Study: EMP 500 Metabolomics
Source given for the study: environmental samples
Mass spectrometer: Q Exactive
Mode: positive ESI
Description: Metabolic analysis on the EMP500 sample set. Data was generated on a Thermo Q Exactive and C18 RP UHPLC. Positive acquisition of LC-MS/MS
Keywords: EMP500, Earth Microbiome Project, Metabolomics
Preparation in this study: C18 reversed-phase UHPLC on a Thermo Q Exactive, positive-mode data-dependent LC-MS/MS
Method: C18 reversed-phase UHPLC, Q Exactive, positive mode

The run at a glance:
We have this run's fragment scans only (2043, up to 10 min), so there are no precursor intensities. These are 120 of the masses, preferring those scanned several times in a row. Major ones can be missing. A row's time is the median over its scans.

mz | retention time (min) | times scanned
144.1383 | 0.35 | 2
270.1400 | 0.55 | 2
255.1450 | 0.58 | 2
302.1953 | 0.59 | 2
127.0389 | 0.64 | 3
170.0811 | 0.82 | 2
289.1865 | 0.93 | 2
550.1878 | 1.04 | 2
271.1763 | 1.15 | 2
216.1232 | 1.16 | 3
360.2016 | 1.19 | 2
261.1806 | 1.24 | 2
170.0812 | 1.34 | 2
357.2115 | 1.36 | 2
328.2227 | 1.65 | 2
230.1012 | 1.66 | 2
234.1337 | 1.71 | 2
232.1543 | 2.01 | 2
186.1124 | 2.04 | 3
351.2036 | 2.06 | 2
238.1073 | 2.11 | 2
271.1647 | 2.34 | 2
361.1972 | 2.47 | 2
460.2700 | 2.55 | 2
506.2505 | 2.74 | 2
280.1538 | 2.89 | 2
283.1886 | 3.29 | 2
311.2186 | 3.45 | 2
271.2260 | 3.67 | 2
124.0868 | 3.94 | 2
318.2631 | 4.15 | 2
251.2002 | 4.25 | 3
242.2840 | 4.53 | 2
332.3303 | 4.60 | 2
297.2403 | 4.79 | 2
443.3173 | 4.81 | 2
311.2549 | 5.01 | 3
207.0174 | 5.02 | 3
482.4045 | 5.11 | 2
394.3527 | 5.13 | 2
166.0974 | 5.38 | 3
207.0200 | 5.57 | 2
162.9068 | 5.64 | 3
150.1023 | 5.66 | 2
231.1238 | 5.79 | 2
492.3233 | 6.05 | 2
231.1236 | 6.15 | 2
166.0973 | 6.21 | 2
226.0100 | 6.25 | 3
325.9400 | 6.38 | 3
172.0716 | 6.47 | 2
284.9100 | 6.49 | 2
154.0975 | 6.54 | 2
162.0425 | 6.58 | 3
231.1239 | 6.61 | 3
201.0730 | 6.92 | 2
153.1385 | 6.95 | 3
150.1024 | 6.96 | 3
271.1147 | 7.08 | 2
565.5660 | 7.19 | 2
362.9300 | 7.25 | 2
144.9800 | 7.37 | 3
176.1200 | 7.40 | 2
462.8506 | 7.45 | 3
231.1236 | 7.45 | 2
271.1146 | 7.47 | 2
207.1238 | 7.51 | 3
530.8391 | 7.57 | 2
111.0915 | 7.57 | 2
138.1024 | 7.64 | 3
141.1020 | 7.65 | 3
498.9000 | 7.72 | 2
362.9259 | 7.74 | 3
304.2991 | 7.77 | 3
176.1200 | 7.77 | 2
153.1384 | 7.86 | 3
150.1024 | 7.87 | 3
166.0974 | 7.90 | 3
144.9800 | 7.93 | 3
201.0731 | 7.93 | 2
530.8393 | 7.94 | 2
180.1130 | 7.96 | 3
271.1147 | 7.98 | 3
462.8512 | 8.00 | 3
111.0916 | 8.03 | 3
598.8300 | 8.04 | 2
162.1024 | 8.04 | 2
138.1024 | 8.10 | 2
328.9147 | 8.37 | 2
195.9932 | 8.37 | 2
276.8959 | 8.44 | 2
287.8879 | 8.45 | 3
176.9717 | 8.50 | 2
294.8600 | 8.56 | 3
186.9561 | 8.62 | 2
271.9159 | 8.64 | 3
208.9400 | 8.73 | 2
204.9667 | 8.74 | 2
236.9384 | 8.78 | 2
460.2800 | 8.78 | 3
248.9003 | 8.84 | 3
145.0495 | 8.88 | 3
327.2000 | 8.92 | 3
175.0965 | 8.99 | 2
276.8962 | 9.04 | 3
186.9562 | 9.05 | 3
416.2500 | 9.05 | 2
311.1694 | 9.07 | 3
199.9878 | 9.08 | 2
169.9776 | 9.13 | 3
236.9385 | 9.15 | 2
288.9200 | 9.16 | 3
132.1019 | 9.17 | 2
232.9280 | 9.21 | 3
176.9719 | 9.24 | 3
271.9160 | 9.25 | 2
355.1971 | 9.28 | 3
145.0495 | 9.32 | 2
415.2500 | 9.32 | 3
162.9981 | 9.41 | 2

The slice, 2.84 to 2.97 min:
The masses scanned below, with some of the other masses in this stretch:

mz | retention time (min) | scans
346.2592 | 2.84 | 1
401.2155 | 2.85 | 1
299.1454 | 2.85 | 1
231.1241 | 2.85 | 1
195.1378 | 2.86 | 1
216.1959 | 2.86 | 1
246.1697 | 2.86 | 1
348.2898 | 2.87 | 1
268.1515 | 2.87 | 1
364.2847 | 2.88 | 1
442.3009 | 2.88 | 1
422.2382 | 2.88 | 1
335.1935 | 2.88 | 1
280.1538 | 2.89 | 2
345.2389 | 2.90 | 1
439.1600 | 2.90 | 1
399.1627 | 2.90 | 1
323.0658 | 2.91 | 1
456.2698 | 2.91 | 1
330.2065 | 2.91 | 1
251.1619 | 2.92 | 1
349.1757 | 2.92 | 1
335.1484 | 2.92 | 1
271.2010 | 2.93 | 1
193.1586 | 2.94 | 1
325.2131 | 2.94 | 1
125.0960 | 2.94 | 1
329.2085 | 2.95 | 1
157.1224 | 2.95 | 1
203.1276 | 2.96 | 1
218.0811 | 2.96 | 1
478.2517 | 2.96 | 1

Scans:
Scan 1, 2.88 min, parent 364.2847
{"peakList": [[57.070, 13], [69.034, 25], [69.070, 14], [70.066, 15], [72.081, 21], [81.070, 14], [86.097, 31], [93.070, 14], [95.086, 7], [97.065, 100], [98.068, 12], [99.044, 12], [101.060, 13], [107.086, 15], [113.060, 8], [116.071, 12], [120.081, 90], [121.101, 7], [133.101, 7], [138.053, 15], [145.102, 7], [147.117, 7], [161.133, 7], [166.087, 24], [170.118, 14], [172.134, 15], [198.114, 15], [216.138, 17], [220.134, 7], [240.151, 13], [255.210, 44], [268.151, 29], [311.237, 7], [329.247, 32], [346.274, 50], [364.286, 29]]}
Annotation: Composition C22H38NO3+; not identified further. Estimated probability 0.95.
Fragment ions: 57.070 C4H9+; 69.034 C4H5O+; 69.070 C5H9+; 70.066 C4H8N+; 72.081 C4H10N+; 81.070 C6H9+; 86.097 C5H12N+; 93.070 C7H9+; 95.086 C7H11+; 97.065 C6H9O+; 99.044 C5H7O2+; 101.060 C5H9O2+; 107.086 C8H11+; 113.060 C6H9O2+; 116.071 C5H10NO2+; 120.081 C8H10N+; 121.101 C9H13+; 133.101 C10H13+; 145.102 C11H13+; 147.117 C11H15+; 161.133 C12H17+; 166.087 C9H12NO2+; 170.118 C9H16NO2+; 172.134 C9H18NO2+; 220.134 C13H18NO2+; 255.210 C19H27+; 311.237 C22H31O+; 329.247 C22H33O2+; 346.274 C22H36NO2+; 364.286 C22H38NO3+ precursor

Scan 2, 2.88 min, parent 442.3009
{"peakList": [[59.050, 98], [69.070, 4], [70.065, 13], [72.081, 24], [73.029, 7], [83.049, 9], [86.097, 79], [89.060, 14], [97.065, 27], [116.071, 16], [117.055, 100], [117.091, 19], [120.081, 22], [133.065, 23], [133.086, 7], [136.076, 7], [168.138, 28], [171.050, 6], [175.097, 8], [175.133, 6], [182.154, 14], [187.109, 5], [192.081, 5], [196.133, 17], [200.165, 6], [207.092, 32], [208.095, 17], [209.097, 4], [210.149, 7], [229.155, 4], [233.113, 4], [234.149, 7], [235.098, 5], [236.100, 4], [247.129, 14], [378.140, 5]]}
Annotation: Tentative composition C20H44NO9+. Estimated probability 0.76.
Fragment ions: 59.050 C3H7O+; 69.070 C5H9+; 73.029 C3H5O2+; 83.049 C5H7O+; 89.060 C4H9O2+; 97.065 C6H9O+; 117.055 C5H9O3+; 117.091 C6H13O2+; 133.065 C9H9O+; 133.086 C6H13O3+; 168.138 C10H18NO+; 171.050 C4H11O7+; 175.097 C8H15O4+; 175.133 C9H19O3+; 182.154 C11H20NO+; 196.133 C11H18NO2+; 200.165 C11H22NO2+; 210.149 C12H20NO2+; 234.149 C14H20NO2+; 235.098 C13H15O4+

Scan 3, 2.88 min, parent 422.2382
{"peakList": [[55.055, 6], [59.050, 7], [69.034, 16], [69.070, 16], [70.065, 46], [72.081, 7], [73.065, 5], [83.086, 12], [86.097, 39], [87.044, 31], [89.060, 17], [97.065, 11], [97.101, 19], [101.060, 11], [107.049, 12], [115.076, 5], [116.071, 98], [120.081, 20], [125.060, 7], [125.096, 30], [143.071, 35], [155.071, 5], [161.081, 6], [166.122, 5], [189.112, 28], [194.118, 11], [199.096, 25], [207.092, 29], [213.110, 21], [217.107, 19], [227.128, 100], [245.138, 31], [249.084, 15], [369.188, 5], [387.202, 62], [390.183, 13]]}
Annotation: Composition C19H36NO9+; not identified further. Estimated probability 0.97. Likely class: Glycerolipids. A better scan would help confirm this.
Fragment ions: 55.055 C4H7+; 59.050 C3H7O+; 69.034 C4H5O+; 69.070 C5H9+; 73.065 C4H9O+; 83.086 C6H11+; 87.044 C4H7O2+; 89.060 C4H9O2+; 97.065 C6H9O+; 97.101 C7H13+; 101.060 C5H9O2+; 107.049 C7H7O+; 115.076 C6H11O2+; 125.060 C7H9O2+; 125.096 C8H13O+; 143.071 C7H11O3+; 155.071 C8H11O3+; 161.081 C7H13O4+; 166.122 C10H16NO+; 189.112 C9H17O4+; 194.118 C11H16NO2+; 199.096 C10H15O4+; 217.107 C10H17O5+; 227.128 C12H19O4+; 245.138 C12H21O5+; 387.202 C19H31O8+

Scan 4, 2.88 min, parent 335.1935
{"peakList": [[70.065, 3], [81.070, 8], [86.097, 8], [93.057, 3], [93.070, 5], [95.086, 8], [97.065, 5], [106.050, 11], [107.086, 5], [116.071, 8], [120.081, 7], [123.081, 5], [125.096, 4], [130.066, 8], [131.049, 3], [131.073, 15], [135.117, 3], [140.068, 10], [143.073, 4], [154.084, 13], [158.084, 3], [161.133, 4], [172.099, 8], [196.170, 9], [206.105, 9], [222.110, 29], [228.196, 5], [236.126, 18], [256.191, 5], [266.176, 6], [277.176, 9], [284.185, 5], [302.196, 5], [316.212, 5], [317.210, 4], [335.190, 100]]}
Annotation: Low-mass fragments fit 161.133 C12H17+, 135.117 C10H15+, 130.066 C9H8N+, 125.096 C8H13O+, 123.081 C8H11O+, 120.081 C8H10N+, 116.071 C5H10NO2+, 107.086 C8H11+, 106.050 C3H8NO3+, 97.065 C6H9O+, 95.086 C7H11+, 93.070 C7H9+, 86.097 C5H12N+, 81.070 C6H9+, 70.065 C4H8N+. Possible markers: 130.066 (indole methylene), 120.081 (phenylalanine immonium), 86.097 (leucine or isoleucine immonium).

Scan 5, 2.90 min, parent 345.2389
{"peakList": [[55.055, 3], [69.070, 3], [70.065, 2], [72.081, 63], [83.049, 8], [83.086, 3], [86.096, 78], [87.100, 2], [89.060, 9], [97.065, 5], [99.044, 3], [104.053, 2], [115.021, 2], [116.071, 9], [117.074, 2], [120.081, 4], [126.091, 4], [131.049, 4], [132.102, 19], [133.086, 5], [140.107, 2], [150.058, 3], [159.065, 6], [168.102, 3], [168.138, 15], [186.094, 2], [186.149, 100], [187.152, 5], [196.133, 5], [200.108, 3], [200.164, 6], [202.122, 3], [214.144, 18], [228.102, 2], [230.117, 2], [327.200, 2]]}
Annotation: C17H33N2O5+; most likely C17H32N2O5 as [M+H]+. No structure assigned. Estimated probability 0.90. Likely class: Carboxylic acids and derivatives.
Fragment ions: 72.081 C4H10N+; 83.049 C5H7O+; 86.096 C5H12N+; 97.065 C6H9O+; 116.071 C5H10NO2+; 126.091 C7H12NO+; 131.049 C9H7O+; 132.102 C6H14NO2+; 159.065 C7H11O4+; 168.138 C10H18NO+; 186.149 C10H20NO2+; 196.133 C11H18NO2+; 200.164 C11H22NO2+; 214.144 C11H20NO3+

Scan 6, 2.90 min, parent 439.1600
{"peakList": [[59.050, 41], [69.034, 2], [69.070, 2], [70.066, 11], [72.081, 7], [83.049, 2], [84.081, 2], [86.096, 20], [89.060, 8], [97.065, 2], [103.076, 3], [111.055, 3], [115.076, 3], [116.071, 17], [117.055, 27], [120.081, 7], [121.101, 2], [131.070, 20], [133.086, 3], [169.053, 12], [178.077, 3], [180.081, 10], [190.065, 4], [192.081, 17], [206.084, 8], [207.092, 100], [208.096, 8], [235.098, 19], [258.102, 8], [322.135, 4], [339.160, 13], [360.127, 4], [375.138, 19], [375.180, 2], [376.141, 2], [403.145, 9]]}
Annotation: Low-mass fragments fit 131.070 C6H11O3+, 120.081 C8H10N+, 117.055 C5H9O3+, 116.071 C5H10NO2+, 89.060 C4H9O2+, 86.096 C5H12N+, 72.081 C4H10N+, 70.066 C4H8N+, 59.050 C3H7O+. Possible markers: 86.096 (leucine or isoleucine immonium). Candidate ion formulas, none certain: C22H23N4O6+, score 0.11.

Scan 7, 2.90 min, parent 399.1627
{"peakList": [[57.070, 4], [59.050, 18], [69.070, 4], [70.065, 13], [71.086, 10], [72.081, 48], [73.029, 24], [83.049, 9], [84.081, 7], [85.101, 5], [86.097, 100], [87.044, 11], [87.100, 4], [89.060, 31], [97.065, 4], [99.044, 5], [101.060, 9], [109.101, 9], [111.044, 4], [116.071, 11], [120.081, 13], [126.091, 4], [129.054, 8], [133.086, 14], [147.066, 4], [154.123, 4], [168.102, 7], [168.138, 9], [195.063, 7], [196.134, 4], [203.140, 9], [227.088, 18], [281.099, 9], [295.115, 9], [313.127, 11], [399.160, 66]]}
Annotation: Low-mass fragments fit 168.138 C10H18NO+, 168.102 C9H14NO2+, 133.086 C6H13O3+, 120.081 C8H10N+, 116.071 C5H10NO2+, 109.101 C8H13+, 101.060 C5H9O2+, 89.060 C4H9O2+, 87.044 C4H7O2+, 86.097 C5H12N+, 84.081 C5H10N+, 83.049 C5H7O+, 73.029 C3H5O2+, 72.081 C4H10N+, 71.086 C5H11+, 70.065 C4H8N+, 59.050 C3H7O+. Possible markers: 89.060 (polyethylene glycol unit), 86.097 (leucine or isoleucine immonium).

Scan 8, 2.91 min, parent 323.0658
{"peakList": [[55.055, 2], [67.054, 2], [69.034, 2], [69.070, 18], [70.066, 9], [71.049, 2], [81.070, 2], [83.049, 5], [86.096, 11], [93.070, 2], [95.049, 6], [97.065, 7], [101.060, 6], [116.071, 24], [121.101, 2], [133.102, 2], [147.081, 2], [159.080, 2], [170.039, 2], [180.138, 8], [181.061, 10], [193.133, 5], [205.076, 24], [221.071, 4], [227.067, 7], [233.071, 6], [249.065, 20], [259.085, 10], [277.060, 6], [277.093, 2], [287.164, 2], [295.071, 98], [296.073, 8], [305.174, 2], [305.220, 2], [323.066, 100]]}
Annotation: C17H11N2O5+; most likely C17H10N2O5 as [M+H]+. No structure assigned. Estimated probability 0.94.
Structure candidates for C17H10N2O5 [M+H]+, most likely first: 0.11 O=C(O)c1cc2c([nH]c3ccccc32)c(-c2ccc(C(=O)O)o2)n1 (in silico); 0.04 O=C(O)c1cc2[nH]c3ccccc3c2c(-c2ccc(C(=O)O)o2)n1; 0.85 other
Fragment ions: 205.076 C14H9N2+; 221.071 C14H9N2O+; 233.071 C15H9N2O+; 249.065 C15H9N2O2+; 277.060 C16H9N2O3+; 295.071 C16H11N2O4+; 323.066 C17H11N2O5+ precursor

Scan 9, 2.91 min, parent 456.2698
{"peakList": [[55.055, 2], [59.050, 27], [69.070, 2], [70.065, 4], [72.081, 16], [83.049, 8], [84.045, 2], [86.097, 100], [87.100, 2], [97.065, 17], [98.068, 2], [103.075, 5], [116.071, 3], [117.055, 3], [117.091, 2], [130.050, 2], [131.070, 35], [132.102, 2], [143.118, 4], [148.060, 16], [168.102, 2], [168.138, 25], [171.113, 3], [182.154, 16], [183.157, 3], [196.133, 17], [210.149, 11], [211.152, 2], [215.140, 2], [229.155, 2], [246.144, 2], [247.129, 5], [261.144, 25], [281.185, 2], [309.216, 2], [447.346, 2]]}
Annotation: C22H38N3O7+; most likely C22H37N3O7 as [M+H]+. No structure assigned. Estimated probability 0.96.
Fragment ions: 59.050 C3H7O+; 70.065 C4H8N+; 72.081 C4H10N+; 83.049 C5H7O+; 86.097 C5H12N+; 97.065 C6H9O+; 103.075 C5H11O2+; 131.070 C6H11O3+; 148.060 C5H10NO4+; 168.138 C10H18NO+; 182.154 C11H20NO+; 196.133 C11H18NO2+; 210.149 C12H20NO2+; 247.129 C10H19N2O5+; 261.144 C11H21N2O5+

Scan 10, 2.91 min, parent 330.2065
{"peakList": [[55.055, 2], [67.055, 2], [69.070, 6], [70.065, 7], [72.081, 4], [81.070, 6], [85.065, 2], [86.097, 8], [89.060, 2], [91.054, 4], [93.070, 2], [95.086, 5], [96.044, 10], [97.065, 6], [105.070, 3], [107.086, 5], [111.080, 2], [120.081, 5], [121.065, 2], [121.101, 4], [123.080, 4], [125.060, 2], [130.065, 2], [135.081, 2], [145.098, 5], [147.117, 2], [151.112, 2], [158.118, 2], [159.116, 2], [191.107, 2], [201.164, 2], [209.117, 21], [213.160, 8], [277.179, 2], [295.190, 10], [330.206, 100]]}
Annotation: Tentative composition C20H28NO3+. Estimated probability 0.73.
Structure candidates for C20H27NO3 [M+H]+, most likely first: 0.14 Trilostane, CC12CCC3C(CCC45OC4C(O)=C(C#N)CC35C)C1CCC2O; 0.03 [C-]#[N+]C1=C(O)C2OC23CCC2C4CCC(O)C4(C)CCC2C3(C)C1; 0.83 other
Fragment ions: 55.055 C4H7+; 67.055 C5H7+; 69.070 C5H9+; 70.065 C4H8N+; 72.081 C4H10N+; 81.070 C6H9+; 85.065 C5H9O+; 86.097 C5H12N+; 91.054 C7H7+; 93.070 C7H9+; 95.086 C7H11+; 96.044 C5H6NO+; 97.065 C6H9O+; 105.070 C8H9+; 107.086 C8H11+; 111.080 C7H11O+; 120.081 C8H10N+; 121.065 C8H9O+; 121.101 C9H13+; 123.080 C8H11O+; 125.060 C7H9O2+; 130.065 C9H8N+; 135.081 C9H11O+; 147.117 C11H15+; 151.112 C10H15O+; 158.118 C8H16NO2+; 191.107 C12H15O2+; 201.164 C15H21+; 209.117 C12H17O3+; 277.179 C17H25O3+; 330.206 C20H28NO3+ precursor

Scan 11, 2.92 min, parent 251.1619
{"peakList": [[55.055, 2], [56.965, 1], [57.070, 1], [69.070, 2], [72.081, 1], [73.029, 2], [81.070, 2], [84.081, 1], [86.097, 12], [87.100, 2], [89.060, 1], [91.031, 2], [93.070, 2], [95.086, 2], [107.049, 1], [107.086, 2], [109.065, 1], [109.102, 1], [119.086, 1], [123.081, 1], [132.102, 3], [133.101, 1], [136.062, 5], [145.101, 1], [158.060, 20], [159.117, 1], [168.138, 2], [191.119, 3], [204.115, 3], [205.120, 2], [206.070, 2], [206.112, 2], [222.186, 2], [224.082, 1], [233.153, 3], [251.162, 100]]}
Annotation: Losses from the precursor: H2O to 233.153. Low-mass fragments fit 132.102 C6H14NO2+, 95.086 C7H11+, 86.097 C5H12N+, 84.081 C5H10N+, 81.070 C6H9+, 73.029 C3H5O2+, 69.070 C5H9+, 55.055 C4H7+. Possible markers: 86.097 (leucine or isoleucine immonium).

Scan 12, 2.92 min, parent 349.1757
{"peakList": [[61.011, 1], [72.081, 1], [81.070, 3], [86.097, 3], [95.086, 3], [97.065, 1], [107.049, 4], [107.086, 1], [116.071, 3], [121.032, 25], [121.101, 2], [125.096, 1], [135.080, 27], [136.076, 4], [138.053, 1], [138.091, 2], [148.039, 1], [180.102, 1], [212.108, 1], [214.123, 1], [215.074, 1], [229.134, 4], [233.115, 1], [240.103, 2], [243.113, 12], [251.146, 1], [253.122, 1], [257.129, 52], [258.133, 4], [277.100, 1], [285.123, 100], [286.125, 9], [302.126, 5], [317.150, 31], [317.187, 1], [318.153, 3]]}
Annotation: C18H25N2O5+; most likely C18H24N2O5 as [M+H]+. No structure assigned. Estimated probability 0.90.
Fragment ions: 135.080 C9H11O+; 229.134 C14H17N2O+; 243.113 C14H15N2O2+; 257.129 C15H17N2O2+; 285.123 C16H17N2O3+; 317.150 C17H21N2O4+

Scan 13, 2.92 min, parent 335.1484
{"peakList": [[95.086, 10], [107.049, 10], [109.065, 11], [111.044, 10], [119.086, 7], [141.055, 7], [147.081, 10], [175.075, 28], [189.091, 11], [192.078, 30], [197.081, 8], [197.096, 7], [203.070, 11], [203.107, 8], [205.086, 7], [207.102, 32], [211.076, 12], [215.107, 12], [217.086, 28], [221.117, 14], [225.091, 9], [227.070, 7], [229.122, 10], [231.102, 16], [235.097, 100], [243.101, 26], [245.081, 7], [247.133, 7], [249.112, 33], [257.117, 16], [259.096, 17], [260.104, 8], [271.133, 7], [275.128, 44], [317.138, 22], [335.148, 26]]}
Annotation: Composition C18H23O6+; not identified further. Estimated probability 0.99.
Fragment ions: 95.086 C7H11+; 107.049 C7H7O+; 109.065 C7H9O+; 111.044 C6H7O2+; 119.086 C9H11+; 141.055 C7H9O3+; 147.081 C10H11O+; 175.075 C11H11O2+; 189.091 C12H13O2+; 192.078 C11H12O3+•; 197.081 C10H13O4+; 197.096 C14H13O+; 203.070 C12H11O3+; 203.107 C13H15O2+; 205.086 C12H13O3+; 207.102 C12H15O3+; 215.107 C14H15O2+; 217.086 C13H13O3+; 221.117 C13H17O3+; 225.091 C15H13O2+; 229.122 C15H17O2+; 231.102 C14H15O3+; 235.097 C13H15O4+; 243.101 C15H15O3+; 245.081 C14H13O4+; 247.133 C15H19O3+; 249.112 C14H17O4+; 257.117 C16H17O3+; 259.096 C15H15O4+; 271.133 C17H19O3+; 275.128 C16H19O4+; 317.138 C18H21O5+; 335.148 C18H23O6+ precursor

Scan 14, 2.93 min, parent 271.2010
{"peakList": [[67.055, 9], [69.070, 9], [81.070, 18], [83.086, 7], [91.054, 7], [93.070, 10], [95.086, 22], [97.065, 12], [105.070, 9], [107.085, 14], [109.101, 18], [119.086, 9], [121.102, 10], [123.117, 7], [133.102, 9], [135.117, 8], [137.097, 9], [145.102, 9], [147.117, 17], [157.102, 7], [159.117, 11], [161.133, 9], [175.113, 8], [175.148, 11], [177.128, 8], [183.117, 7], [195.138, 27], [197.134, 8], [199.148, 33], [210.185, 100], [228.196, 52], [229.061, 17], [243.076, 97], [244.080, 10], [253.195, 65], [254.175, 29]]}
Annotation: Losses from the precursor: NH3 to 254.175, HNCO to 228.196. Low-mass fragments fit 137.097 C9H13O+, 135.117 C10H15+, 123.117 C9H15+, 121.102 C9H13+, 109.101 C8H13+, 107.085 C8H11+, 97.065 C6H9O+, 95.086 C7H11+, 93.070 C7H9+, 83.086 C6H11+, 81.070 C6H9+, 69.070 C5H9+, 67.055 C5H7+.

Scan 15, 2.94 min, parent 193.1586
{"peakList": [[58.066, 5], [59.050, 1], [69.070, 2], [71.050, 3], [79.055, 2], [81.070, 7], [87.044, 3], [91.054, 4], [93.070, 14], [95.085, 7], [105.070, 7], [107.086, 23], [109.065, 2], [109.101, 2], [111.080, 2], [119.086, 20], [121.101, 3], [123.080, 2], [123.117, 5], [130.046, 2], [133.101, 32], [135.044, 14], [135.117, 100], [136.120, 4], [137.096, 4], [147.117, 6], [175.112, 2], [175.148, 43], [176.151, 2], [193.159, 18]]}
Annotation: C13H21O+; most likely C13H20O as [M+H]+. No structure assigned. Estimated probability 0.79.
Structure candidates for C13H20O [M+H]+, most likely first: 0.10 Ionone, CC(=O)C=CC1C(C)=CCCC1(C)C; 0.05 1-(3-methyl-6-prop-1-en-2-ylcyclohex-2-en-1-yl)propan-2-one, C=C(C)C1CCC(C)=CC1CC(C)=O; 0.04 pseudoionone, CC(=O)C=CC=C(C)CCC=C(C)C; 0.81 other
Fragment ions: 81.070 C6H9+; 93.070 C7H9+; 95.085 C7H11+; 105.070 C8H9+; 107.086 C8H11+; 119.086 C9H11+; 123.117 C9H15+; 133.101 C10H13+; 135.117 C10H15+; 137.096 C9H13O+; 147.117 C11H15+; 175.148 C13H19+; 193.159 C13H21O+ precursor

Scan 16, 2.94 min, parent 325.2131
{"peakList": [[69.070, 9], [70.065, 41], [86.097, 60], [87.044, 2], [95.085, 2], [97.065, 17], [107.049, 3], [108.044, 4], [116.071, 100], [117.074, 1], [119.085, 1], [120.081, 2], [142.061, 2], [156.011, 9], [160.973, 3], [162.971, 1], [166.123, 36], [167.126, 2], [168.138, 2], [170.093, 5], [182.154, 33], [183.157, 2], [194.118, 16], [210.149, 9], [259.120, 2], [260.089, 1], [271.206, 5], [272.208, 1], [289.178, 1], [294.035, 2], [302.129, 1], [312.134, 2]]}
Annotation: C17H29N2O4+; most likely C17H28N2O4 as [M+H]+. No structure assigned. Estimated probability 1.00. Likely class: Carboxylic acids and derivatives.
Fragment ions: 69.070 C5H9+; 70.065 C4H8N+; 86.097 C5H12N+; 97.065 C6H9O+; 116.071 C5H10NO2+; 166.123 C10H16NO+; 182.154 C11H20NO+; 194.118 C11H16NO2+; 210.149 C12H20NO2+

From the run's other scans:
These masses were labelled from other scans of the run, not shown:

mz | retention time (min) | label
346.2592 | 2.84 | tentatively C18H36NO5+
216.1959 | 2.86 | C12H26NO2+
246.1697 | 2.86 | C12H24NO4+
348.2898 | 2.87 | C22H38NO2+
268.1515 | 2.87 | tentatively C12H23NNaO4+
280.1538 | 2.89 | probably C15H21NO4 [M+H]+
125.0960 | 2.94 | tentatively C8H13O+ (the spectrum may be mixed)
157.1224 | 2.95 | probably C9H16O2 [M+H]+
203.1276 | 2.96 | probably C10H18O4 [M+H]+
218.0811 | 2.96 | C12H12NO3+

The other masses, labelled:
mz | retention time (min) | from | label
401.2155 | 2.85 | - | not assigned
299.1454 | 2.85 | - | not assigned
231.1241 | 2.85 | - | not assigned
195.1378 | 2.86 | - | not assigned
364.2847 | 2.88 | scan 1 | C22H38NO3+
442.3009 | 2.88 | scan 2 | tentatively C20H44NO9+
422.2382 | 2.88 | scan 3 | probably C19H36NO9+
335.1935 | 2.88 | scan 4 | not assigned
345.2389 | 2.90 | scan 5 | probably C17H32N2O5 [M+H]+
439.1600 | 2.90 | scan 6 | not assigned
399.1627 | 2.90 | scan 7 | not assigned
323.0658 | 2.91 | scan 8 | probably C17H10N2O5 [M+H]+
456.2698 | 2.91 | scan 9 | probably C22H37N3O7 [M+H]+
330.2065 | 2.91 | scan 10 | tentatively C20H28NO3+
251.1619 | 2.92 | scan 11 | not assigned
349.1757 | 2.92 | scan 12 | probably C18H24N2O5 [M+H]+
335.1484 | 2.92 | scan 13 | C18H23O6+
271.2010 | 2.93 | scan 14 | not assigned
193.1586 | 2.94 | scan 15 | probably C13H20O [M+H]+
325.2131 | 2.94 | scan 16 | probably C17H28N2O4 [M+H]+
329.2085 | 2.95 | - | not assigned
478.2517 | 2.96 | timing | probably [M+Na]+ of the molecule that gives 456.2698 (C22H37N3O7)

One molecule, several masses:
- At 2.91 min, 2 masses probably come from one molecule, C22H37N3O7: 456.2698 [M+H]+ and 478.2517 [M+Na]+.